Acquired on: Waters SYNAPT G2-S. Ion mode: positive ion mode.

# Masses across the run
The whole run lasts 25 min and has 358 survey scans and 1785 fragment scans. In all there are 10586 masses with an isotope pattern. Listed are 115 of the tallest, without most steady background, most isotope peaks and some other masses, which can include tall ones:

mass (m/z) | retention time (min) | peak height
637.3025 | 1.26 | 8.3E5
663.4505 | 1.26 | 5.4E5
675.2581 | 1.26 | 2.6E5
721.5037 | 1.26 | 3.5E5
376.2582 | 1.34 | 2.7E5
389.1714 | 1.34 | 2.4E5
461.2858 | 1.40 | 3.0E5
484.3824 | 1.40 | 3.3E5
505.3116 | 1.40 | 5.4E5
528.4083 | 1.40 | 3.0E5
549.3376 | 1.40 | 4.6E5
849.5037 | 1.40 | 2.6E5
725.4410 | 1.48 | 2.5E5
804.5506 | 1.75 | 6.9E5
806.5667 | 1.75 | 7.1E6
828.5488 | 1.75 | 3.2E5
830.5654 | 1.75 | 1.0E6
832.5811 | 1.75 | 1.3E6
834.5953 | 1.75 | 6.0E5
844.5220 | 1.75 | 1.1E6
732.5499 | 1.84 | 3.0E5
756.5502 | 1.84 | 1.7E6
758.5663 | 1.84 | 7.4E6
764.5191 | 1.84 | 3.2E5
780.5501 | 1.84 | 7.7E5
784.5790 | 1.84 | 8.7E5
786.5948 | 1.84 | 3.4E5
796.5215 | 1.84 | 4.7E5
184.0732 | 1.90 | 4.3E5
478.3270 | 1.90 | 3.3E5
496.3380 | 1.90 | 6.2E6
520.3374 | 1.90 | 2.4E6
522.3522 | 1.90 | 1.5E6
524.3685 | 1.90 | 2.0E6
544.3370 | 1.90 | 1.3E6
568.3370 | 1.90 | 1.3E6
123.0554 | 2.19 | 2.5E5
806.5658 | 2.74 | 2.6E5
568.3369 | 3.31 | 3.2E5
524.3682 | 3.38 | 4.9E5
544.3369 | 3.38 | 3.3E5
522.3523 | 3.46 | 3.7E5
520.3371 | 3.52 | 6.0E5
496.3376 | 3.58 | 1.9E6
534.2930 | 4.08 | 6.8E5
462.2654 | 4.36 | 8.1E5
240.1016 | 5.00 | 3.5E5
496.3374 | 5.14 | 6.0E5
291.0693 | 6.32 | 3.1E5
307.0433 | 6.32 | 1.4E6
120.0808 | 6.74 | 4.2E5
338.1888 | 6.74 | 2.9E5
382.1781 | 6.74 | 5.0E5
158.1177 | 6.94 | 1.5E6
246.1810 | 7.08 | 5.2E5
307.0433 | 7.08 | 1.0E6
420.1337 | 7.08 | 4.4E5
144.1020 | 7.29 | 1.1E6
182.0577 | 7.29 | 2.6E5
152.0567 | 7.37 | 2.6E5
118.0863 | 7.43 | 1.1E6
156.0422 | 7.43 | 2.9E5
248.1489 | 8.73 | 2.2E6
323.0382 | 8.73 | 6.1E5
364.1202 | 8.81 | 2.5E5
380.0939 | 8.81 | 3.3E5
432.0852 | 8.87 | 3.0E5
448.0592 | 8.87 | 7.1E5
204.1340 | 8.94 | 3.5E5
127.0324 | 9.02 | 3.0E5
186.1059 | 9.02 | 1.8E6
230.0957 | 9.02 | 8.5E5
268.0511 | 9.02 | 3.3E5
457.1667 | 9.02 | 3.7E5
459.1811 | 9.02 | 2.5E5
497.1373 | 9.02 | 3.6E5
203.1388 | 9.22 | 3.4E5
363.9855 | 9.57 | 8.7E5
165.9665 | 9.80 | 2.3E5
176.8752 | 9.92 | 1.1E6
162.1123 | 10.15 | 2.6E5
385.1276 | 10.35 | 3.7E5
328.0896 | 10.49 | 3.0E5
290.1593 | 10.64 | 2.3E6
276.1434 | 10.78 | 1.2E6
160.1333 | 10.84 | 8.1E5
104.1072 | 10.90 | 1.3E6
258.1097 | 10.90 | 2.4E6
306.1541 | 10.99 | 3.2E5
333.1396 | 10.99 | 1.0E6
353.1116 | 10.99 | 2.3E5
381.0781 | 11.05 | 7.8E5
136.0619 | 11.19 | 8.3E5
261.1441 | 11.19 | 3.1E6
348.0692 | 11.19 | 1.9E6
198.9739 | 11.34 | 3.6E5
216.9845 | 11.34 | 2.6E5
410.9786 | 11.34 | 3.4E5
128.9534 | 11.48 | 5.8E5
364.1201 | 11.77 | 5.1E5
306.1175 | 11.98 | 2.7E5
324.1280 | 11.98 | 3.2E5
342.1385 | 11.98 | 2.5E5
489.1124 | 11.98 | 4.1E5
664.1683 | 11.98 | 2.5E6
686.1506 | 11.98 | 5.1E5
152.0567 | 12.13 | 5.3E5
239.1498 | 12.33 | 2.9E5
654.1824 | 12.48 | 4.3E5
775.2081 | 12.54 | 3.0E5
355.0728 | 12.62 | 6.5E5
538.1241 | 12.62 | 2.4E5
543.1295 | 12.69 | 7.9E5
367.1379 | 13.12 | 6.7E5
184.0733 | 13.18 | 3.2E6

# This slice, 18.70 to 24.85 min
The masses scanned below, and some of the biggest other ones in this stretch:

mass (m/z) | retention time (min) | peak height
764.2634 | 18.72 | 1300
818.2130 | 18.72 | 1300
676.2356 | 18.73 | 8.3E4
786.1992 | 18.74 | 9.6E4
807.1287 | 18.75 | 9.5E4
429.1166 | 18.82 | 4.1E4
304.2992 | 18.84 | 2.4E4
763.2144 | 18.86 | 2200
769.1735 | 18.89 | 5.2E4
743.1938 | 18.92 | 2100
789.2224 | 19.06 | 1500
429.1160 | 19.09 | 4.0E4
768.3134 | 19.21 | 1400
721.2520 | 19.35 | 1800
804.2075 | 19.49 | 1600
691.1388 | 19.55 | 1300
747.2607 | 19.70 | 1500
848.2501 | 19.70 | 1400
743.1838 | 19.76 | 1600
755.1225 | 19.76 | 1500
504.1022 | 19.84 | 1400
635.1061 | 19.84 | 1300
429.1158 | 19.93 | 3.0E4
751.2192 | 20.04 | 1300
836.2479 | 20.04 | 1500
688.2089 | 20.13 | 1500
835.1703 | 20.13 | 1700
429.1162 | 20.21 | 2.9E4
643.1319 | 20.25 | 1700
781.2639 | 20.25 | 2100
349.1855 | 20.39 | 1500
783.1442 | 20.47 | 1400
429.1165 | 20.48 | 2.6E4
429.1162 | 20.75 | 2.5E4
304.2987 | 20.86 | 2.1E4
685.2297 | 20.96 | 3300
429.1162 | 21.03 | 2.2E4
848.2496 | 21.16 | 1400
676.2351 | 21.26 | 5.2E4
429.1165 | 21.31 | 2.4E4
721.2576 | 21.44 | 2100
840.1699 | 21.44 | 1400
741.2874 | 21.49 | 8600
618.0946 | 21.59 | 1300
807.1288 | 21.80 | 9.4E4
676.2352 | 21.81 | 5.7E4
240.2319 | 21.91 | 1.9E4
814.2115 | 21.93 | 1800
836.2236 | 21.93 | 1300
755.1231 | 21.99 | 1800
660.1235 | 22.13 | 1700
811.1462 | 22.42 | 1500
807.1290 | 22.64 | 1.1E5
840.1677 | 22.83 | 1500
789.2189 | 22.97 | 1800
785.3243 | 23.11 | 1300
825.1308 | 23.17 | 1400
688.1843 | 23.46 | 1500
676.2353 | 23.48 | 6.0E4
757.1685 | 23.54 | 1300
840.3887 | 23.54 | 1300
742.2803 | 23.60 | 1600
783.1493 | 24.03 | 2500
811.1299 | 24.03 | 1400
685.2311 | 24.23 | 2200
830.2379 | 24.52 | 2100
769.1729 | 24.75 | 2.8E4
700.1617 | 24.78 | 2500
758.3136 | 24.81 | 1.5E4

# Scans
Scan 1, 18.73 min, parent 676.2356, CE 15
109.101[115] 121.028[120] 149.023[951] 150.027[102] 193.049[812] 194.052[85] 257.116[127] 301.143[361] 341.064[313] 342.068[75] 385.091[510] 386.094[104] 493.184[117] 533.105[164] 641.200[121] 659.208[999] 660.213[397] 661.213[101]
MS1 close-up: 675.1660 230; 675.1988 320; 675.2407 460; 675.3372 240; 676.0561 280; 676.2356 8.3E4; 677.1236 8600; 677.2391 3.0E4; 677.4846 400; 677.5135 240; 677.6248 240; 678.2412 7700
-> Mass differences fit H2O + NH3 to 641.200. Low-mass fragments fit 109.101 C8H13+. No confident formula. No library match.

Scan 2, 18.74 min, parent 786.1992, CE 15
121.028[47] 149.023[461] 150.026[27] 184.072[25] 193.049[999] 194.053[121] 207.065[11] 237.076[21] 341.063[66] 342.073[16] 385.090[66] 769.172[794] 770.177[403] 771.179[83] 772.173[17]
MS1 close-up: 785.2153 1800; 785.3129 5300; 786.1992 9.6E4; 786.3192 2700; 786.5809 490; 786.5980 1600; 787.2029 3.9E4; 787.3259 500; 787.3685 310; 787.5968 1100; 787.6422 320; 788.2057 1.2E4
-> [M+NH4]+ of C40H32O16; best candidate, uncertain: O=C1OCCOC(=O)c2ccc(cc2)C(=O)OCCOC(=O)c2ccc(cc2)C(=O)OCCOC(=O)c2ccc(cc2)C(=O)OCCOC(=O)c2ccc1cc2. Confidence 0.53.
Candidates for C40H32O16 [M+NH4]+, with the chance of each: O=C1OCCOC(=O)c2ccc(cc2)C(=O)OCCOC(=O)c2ccc(cc2)C(=O)OCCOC(=O)c2ccc(cc2)C(=O)OCCOC(=O)c2ccc1cc2 53%; not listed 47%
Annotated peaks: 385.090 C20H17O8+; 193.049 C10H9O4+; 149.023 C8H5O3+; 121.028 C7H5O2+

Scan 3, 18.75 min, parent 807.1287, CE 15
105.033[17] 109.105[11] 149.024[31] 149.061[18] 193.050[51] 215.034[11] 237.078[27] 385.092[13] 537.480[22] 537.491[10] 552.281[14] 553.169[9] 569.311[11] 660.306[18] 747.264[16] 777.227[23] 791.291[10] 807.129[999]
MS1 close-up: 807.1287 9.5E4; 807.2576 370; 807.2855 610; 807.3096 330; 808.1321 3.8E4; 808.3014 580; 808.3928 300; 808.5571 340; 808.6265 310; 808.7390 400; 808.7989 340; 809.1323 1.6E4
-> Ion formula probably C40H32KO16+. This ion alone may not settle the call.

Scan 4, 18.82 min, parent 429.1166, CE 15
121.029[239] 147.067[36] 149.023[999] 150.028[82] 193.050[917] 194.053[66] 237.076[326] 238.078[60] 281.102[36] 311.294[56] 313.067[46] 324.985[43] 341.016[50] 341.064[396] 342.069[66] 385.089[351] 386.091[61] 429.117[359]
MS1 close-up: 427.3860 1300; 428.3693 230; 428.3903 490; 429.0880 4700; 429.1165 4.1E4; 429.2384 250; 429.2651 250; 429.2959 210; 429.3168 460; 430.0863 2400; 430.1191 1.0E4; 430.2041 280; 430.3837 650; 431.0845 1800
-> C22H21O9+; most likely C22H20O9 as [M+H]+. No structure assigned. Confidence 0.94. Class: Carboxylic acids and derivatives.
Annotated peaks: 429.117 precursor; 237.076 C12H13O5+; 193.050 C10H9O4+; 149.023 C8H5O3+; 121.029 C7H5O2+

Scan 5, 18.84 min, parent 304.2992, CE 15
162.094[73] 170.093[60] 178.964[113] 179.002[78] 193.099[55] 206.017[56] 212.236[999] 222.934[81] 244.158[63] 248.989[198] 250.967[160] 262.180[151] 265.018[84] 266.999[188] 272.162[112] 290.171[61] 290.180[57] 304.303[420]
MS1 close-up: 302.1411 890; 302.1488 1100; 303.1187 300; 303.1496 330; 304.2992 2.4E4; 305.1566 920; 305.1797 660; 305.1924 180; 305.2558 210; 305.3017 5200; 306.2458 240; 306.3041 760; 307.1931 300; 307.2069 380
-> Ion formula probably C21H38N+.

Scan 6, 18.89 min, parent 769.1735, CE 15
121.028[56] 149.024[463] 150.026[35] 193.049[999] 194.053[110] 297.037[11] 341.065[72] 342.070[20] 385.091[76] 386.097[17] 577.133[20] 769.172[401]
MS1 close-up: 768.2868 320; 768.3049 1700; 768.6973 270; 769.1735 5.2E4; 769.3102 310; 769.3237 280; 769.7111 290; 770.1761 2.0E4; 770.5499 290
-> [M+H]+ of C40H32O16; best candidate, uncertain: O=C1OCCOC(=O)c2ccc(cc2)C(=O)OCCOC(=O)c2ccc(cc2)C(=O)OCCOC(=O)c2ccc(cc2)C(=O)OCCOC(=O)c2ccc1cc2. Confidence 0.54.
Candidates for C40H32O16 [M+H]+, with the chance of each: O=C1OCCOC(=O)c2ccc(cc2)C(=O)OCCOC(=O)c2ccc(cc2)C(=O)OCCOC(=O)c2ccc(cc2)C(=O)OCCOC(=O)c2ccc1cc2 54%; not listed 46%
Annotated peaks: 769.172 precursor; 385.091 C20H17O8+; 341.065 C18H13O7+; 193.049 C10H9O4+; 149.024 C8H5O3+; 121.028 C7H5O2+

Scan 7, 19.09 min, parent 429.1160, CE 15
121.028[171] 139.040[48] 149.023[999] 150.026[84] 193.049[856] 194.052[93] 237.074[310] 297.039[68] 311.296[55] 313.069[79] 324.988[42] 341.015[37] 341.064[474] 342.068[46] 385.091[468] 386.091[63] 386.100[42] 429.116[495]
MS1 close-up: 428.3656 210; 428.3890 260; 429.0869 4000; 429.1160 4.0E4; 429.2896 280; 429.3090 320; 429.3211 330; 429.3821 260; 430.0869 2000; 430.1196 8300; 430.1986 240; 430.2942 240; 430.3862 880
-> C22H21O9+; most likely C22H20O9 as [M+H]+. No structure assigned. Confidence 0.95.
Annotated peaks: 429.116 precursor; 385.091 C20H17O8+ (C2H4O lost); 297.039 C16H9O6+; 193.049 C10H9O4+; 149.023 C8H5O3+; 139.040 C7H7O3+; 121.028 C7H5O2+

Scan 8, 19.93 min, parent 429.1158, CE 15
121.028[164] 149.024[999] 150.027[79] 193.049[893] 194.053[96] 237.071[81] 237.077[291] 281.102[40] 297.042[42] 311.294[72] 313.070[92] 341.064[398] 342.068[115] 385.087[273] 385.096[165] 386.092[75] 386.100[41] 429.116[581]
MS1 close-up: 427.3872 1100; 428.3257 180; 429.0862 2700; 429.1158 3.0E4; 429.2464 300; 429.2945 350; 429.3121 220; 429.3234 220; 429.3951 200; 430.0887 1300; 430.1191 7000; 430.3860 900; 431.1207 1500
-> C22H21O9+; most likely C22H20O9 as [M+H]+. No structure assigned. Confidence 0.93.
Annotated peaks: 429.116 precursor; 313.070 C17H13O6+; 193.049 C10H9O4+; 149.024 C8H5O3+; 121.028 C7H5O2+

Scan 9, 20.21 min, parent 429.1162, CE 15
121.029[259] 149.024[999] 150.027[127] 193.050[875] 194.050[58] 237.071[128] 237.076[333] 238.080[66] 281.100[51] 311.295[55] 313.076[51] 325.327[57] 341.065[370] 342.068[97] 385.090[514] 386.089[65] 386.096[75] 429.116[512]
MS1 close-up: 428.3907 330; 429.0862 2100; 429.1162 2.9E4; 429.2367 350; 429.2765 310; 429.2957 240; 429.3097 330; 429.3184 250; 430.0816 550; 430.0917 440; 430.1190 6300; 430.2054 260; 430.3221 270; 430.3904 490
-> C22H21O9+; most likely C22H20O9 as [M+H]+. No structure assigned. Confidence 0.93.
Annotated peaks: 429.116 precursor; 385.090 C20H17O8+ (C2H4O lost); 341.065 C18H13O7+ (C4H8O2 lost); 237.076 C12H13O5+; 193.050 C10H9O4+; 149.024 C8H5O3+; 121.029 C7H5O2+

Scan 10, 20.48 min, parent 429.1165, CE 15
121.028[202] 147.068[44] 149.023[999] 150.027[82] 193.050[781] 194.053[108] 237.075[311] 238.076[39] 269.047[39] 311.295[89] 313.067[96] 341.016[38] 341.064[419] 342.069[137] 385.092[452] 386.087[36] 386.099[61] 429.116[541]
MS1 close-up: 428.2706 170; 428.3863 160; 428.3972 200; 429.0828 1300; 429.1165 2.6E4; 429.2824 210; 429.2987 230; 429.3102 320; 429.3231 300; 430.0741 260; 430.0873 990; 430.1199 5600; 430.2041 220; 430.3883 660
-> C22H21O9+; most likely C22H20O9 as [M+H]+. No structure assigned. Confidence 0.94.
Annotated peaks: 429.116 precursor; 385.092 C20H17O8+ (C2H4O lost); 341.064 C18H13O7+ (C4H8O2 lost); 237.075 C12H13O5+; 193.050 C10H9O4+; 149.023 C8H5O3+; 121.028 C7H5O2+

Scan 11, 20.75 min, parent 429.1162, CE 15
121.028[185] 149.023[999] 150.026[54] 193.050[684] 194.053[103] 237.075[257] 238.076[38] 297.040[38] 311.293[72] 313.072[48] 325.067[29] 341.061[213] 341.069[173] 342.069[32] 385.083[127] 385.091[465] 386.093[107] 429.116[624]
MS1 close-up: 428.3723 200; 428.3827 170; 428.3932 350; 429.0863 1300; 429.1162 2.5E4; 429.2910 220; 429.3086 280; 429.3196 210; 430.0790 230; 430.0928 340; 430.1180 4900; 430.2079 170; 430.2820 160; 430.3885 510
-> C22H21O9+; most likely C22H20O9 as [M+H]+. No structure assigned. Confidence 0.92.
Annotated peaks: 429.116 precursor; 385.091 C20H17O8+ (C2H4O lost); 237.075 C12H13O5+; 193.050 C10H9O4+; 149.023 C8H5O3+; 121.028 C7H5O2+

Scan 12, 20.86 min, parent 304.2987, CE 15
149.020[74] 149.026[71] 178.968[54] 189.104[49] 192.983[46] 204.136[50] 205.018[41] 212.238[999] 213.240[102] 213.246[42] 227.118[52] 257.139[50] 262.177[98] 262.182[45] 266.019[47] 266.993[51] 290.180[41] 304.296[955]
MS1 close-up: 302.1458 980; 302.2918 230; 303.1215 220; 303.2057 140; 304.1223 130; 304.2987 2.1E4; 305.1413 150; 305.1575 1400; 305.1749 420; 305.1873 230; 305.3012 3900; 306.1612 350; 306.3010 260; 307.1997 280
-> Ion formula C21H38N+; adduct and structure open. Confidence 0.92.
Annotated peaks: 304.296 precursor; 212.238 C14H30N+ (C7H8 lost)

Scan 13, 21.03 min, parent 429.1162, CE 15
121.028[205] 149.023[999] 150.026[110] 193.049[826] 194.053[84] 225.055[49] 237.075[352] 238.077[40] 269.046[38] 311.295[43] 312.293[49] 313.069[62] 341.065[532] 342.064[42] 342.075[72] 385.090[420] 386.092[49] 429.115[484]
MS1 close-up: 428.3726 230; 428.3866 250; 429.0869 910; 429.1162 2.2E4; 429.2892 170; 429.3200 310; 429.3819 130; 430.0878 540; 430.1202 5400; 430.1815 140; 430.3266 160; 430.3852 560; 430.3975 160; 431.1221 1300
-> C22H21O9+; most likely C22H20O9 as [M+H]+. No structure assigned. Confidence 0.94.
Annotated peaks: 429.115 precursor; 385.090 C20H17O8+ (C2H4O lost); 341.065 C18H13O7+ (C4H8O2 lost); 237.075 C12H13O5+; 225.055 C14H9O3+; 193.049 C10H9O4+; 149.023 C8H5O3+; 121.028 C7H5O2+

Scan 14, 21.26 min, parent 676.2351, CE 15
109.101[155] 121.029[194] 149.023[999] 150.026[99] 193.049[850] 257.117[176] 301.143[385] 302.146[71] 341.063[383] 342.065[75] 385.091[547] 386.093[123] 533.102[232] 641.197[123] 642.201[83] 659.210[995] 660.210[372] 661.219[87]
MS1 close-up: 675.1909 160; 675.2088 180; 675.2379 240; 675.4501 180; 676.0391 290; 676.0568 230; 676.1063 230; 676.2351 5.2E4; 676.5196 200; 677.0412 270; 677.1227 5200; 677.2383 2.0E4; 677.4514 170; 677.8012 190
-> Formula only (level 4): C35H35N5O8, [M+Na]+.
Annotated peaks: 659.210 C35H32N4NaO8+ (NH3 lost); 257.117 C16H17O3+; 149.023 C8H5O3+; 121.029 C7H5O2+; 109.101 C8H13+

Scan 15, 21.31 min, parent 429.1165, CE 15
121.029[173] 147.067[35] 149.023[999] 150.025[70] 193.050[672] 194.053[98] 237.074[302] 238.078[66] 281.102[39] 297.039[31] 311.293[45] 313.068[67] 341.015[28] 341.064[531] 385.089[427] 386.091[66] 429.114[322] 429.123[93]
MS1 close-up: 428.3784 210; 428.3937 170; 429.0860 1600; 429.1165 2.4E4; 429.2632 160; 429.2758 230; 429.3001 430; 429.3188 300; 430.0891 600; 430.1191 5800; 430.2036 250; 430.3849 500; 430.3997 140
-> C22H21O9+; most likely C22H20O9 as [M+H]+. No structure assigned. Confidence 0.95. Class: Carboxylic acids and derivatives.
Annotated peaks: 429.123 precursor; 429.114 precursor; 193.050 C10H9O4+; 149.023 C8H5O3+; 121.029 C7H5O2+

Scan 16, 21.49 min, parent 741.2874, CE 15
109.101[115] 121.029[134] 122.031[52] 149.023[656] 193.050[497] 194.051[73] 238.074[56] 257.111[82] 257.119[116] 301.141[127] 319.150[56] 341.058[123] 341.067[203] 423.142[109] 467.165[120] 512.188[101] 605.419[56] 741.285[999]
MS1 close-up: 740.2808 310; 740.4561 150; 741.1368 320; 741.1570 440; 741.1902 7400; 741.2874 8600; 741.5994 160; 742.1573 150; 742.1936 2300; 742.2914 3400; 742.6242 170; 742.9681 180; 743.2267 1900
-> Low-mass fragments fit 109.101 C8H13+. Formula candidates: C41H43F2N4O5S+ 0.09. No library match. The spectrum may be mixed.

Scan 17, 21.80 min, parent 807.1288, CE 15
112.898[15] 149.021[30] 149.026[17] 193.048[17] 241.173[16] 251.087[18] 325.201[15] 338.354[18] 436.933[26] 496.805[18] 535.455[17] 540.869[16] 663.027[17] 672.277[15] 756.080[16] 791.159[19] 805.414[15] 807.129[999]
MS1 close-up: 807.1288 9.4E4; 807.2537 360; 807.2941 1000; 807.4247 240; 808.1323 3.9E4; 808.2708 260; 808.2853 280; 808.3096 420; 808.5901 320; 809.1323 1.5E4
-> Ion formula probably C40H32KO16+. This ion alone may not settle the call.

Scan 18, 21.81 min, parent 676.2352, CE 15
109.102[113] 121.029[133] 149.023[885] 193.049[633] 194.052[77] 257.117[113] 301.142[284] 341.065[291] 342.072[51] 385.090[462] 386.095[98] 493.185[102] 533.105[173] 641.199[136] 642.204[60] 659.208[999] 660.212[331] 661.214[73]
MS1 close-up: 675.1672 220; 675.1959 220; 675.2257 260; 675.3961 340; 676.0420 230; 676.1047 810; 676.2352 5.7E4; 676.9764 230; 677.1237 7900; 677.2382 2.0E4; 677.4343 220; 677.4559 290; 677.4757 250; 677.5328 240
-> Low-mass fragments fit 109.102 C8H13+. No confident formula. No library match.

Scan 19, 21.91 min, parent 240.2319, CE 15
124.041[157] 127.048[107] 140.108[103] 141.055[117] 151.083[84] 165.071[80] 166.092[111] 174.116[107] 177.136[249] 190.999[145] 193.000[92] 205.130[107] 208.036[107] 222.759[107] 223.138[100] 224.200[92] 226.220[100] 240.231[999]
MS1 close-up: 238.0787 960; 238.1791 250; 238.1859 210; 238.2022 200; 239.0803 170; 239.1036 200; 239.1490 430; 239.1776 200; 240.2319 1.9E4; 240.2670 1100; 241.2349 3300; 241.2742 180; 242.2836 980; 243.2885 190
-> No confident formula. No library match.

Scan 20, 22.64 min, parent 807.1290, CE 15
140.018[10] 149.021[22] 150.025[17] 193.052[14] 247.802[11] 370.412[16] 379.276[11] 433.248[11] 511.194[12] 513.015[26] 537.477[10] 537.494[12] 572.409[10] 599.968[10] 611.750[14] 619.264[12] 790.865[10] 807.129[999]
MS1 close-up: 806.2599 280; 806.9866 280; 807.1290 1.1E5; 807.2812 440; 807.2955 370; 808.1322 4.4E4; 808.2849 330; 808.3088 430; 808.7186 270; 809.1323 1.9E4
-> Ion formula probably C40H32KO16+. This ion alone may not settle the call.

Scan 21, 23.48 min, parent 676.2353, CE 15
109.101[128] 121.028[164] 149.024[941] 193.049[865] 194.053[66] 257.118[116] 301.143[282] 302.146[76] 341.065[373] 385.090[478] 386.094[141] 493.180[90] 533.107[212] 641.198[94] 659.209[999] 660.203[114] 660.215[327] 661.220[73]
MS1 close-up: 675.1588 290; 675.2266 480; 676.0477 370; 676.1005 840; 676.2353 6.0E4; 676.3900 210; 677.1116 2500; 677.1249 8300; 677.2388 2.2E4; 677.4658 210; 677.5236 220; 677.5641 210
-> Low-mass fragments fit 109.101 C8H13+. No confident formula. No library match.

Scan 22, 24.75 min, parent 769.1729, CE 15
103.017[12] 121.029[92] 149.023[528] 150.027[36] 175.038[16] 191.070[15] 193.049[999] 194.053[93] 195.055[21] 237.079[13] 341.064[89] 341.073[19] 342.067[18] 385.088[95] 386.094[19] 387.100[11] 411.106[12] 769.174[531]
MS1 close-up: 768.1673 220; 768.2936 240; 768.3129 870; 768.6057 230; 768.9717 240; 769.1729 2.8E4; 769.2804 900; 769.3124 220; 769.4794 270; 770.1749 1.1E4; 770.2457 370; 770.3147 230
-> [M+H]+ of C40H32O16; best candidate, uncertain: O=C1OCCOC(=O)c2ccc(cc2)C(=O)OCCOC(=O)c2ccc(cc2)C(=O)OCCOC(=O)c2ccc(cc2)C(=O)OCCOC(=O)c2ccc1cc2. Confidence 0.54.
Candidates for C40H32O16 [M+H]+, with the chance of each: O=C1OCCOC(=O)c2ccc(cc2)C(=O)OCCOC(=O)c2ccc(cc2)C(=O)OCCOC(=O)c2ccc(cc2)C(=O)OCCOC(=O)c2ccc1cc2 54%; not listed 46%
Annotated peaks: 769.174 precursor; 341.064 C18H13O7+; 193.049 C10H9O4+; 149.023 C8H5O3+; 121.029 C7H5O2+

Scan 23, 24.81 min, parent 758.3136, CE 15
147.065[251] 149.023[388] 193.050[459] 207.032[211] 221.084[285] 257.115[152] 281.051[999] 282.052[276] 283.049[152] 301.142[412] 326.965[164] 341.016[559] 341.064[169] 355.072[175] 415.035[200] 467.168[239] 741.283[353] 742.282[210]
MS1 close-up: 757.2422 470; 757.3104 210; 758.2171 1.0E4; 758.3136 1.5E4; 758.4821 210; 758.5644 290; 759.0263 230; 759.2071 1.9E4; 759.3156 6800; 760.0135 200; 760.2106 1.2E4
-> Low-mass fragments fit 147.065 C6H11O4+. No confident formula. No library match.

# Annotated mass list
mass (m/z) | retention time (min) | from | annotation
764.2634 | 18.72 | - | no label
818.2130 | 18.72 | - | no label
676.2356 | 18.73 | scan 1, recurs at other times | no label (perhaps background, or a peak's tail)
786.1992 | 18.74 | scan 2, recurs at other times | tentatively O=C1OCCOC(=O)c2ccc(cc2)C(=O)OCCOC(=O)c2ccc(cc2)C(=O)OCCOC(=O)c2ccc(cc2)C(=O)OCCOC(=O)c2ccc1cc2, C40H32O16 [M+NH4]+, usually a lab contaminant (perhaps background, or a peak's tail)
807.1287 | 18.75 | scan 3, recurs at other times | tentatively C40H32KO16+ (perhaps background, or a peak's tail)
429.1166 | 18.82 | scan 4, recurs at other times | probably C22H20O9 [M+H]+ (perhaps background, or a peak's tail)
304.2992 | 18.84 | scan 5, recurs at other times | tentatively C21H38N+ (perhaps background, or a peak's tail)
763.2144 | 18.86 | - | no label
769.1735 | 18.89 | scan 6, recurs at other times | tentatively O=C1OCCOC(=O)c2ccc(cc2)C(=O)OCCOC(=O)c2ccc(cc2)C(=O)OCCOC(=O)c2ccc(cc2)C(=O)OCCOC(=O)c2ccc1cc2, C40H32O16 [M+H]+, usually a lab contaminant (perhaps background, or a peak's tail)
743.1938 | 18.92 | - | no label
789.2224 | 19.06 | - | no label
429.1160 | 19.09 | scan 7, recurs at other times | probably C22H20O9 [M+H]+ (perhaps background, or a peak's tail)
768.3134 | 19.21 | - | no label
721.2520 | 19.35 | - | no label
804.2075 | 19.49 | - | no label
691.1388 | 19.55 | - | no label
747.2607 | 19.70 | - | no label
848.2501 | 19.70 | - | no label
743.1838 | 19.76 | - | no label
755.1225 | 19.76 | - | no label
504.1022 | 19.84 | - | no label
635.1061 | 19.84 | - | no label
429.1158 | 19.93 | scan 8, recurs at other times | probably C22H20O9 [M+H]+ (perhaps background, or a peak's tail)
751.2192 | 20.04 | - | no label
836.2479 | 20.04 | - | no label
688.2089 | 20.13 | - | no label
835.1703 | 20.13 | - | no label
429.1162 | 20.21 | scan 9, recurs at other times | probably C22H20O9 [M+H]+ (perhaps background, or a peak's tail)
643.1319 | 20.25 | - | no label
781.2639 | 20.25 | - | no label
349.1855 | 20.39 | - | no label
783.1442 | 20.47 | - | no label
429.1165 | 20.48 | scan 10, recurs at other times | probably C22H20O9 [M+H]+ (perhaps background, or a peak's tail)
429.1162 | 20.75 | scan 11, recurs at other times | probably C22H20O9 [M+H]+ (perhaps background, or a peak's tail)
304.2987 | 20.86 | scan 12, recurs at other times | C21H38N+ (perhaps background, or a peak's tail)
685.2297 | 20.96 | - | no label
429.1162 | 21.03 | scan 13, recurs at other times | probably C22H20O9 [M+H]+ (perhaps background, or a peak's tail)
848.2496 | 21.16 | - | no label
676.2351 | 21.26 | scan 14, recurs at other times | probably C35H35N5O8 [M+Na]+ (perhaps background, or a peak's tail)
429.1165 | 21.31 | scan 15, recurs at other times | probably C22H20O9 [M+H]+ (perhaps background, or a peak's tail)
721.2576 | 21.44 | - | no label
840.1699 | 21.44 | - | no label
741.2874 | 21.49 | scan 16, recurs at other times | no label (perhaps background, or a peak's tail)
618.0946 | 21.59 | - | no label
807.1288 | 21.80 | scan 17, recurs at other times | tentatively C40H32KO16+ (perhaps background, or a peak's tail)
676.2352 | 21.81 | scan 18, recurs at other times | no label (perhaps background, or a peak's tail)
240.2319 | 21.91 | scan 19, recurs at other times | no label (perhaps background, or a peak's tail)
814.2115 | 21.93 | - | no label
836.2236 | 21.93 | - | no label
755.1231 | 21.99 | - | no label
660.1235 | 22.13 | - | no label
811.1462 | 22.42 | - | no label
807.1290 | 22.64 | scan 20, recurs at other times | tentatively C40H32KO16+ (perhaps background, or a peak's tail)
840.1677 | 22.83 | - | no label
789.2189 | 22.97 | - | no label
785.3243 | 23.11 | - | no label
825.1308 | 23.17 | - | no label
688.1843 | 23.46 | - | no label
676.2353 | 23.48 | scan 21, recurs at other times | no label (perhaps background, or a peak's tail)
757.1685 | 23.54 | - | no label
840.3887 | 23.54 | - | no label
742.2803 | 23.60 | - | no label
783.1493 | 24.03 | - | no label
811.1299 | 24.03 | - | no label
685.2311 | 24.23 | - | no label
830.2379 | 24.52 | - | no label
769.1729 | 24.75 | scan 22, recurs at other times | tentatively O=C1OCCOC(=O)c2ccc(cc2)C(=O)OCCOC(=O)c2ccc(cc2)C(=O)OCCOC(=O)c2ccc(cc2)C(=O)OCCOC(=O)c2ccc1cc2, C40H32O16 [M+H]+, usually a lab contaminant (perhaps background, or a peak's tail)
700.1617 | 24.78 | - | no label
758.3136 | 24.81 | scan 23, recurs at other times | no label (perhaps background, or a peak's tail)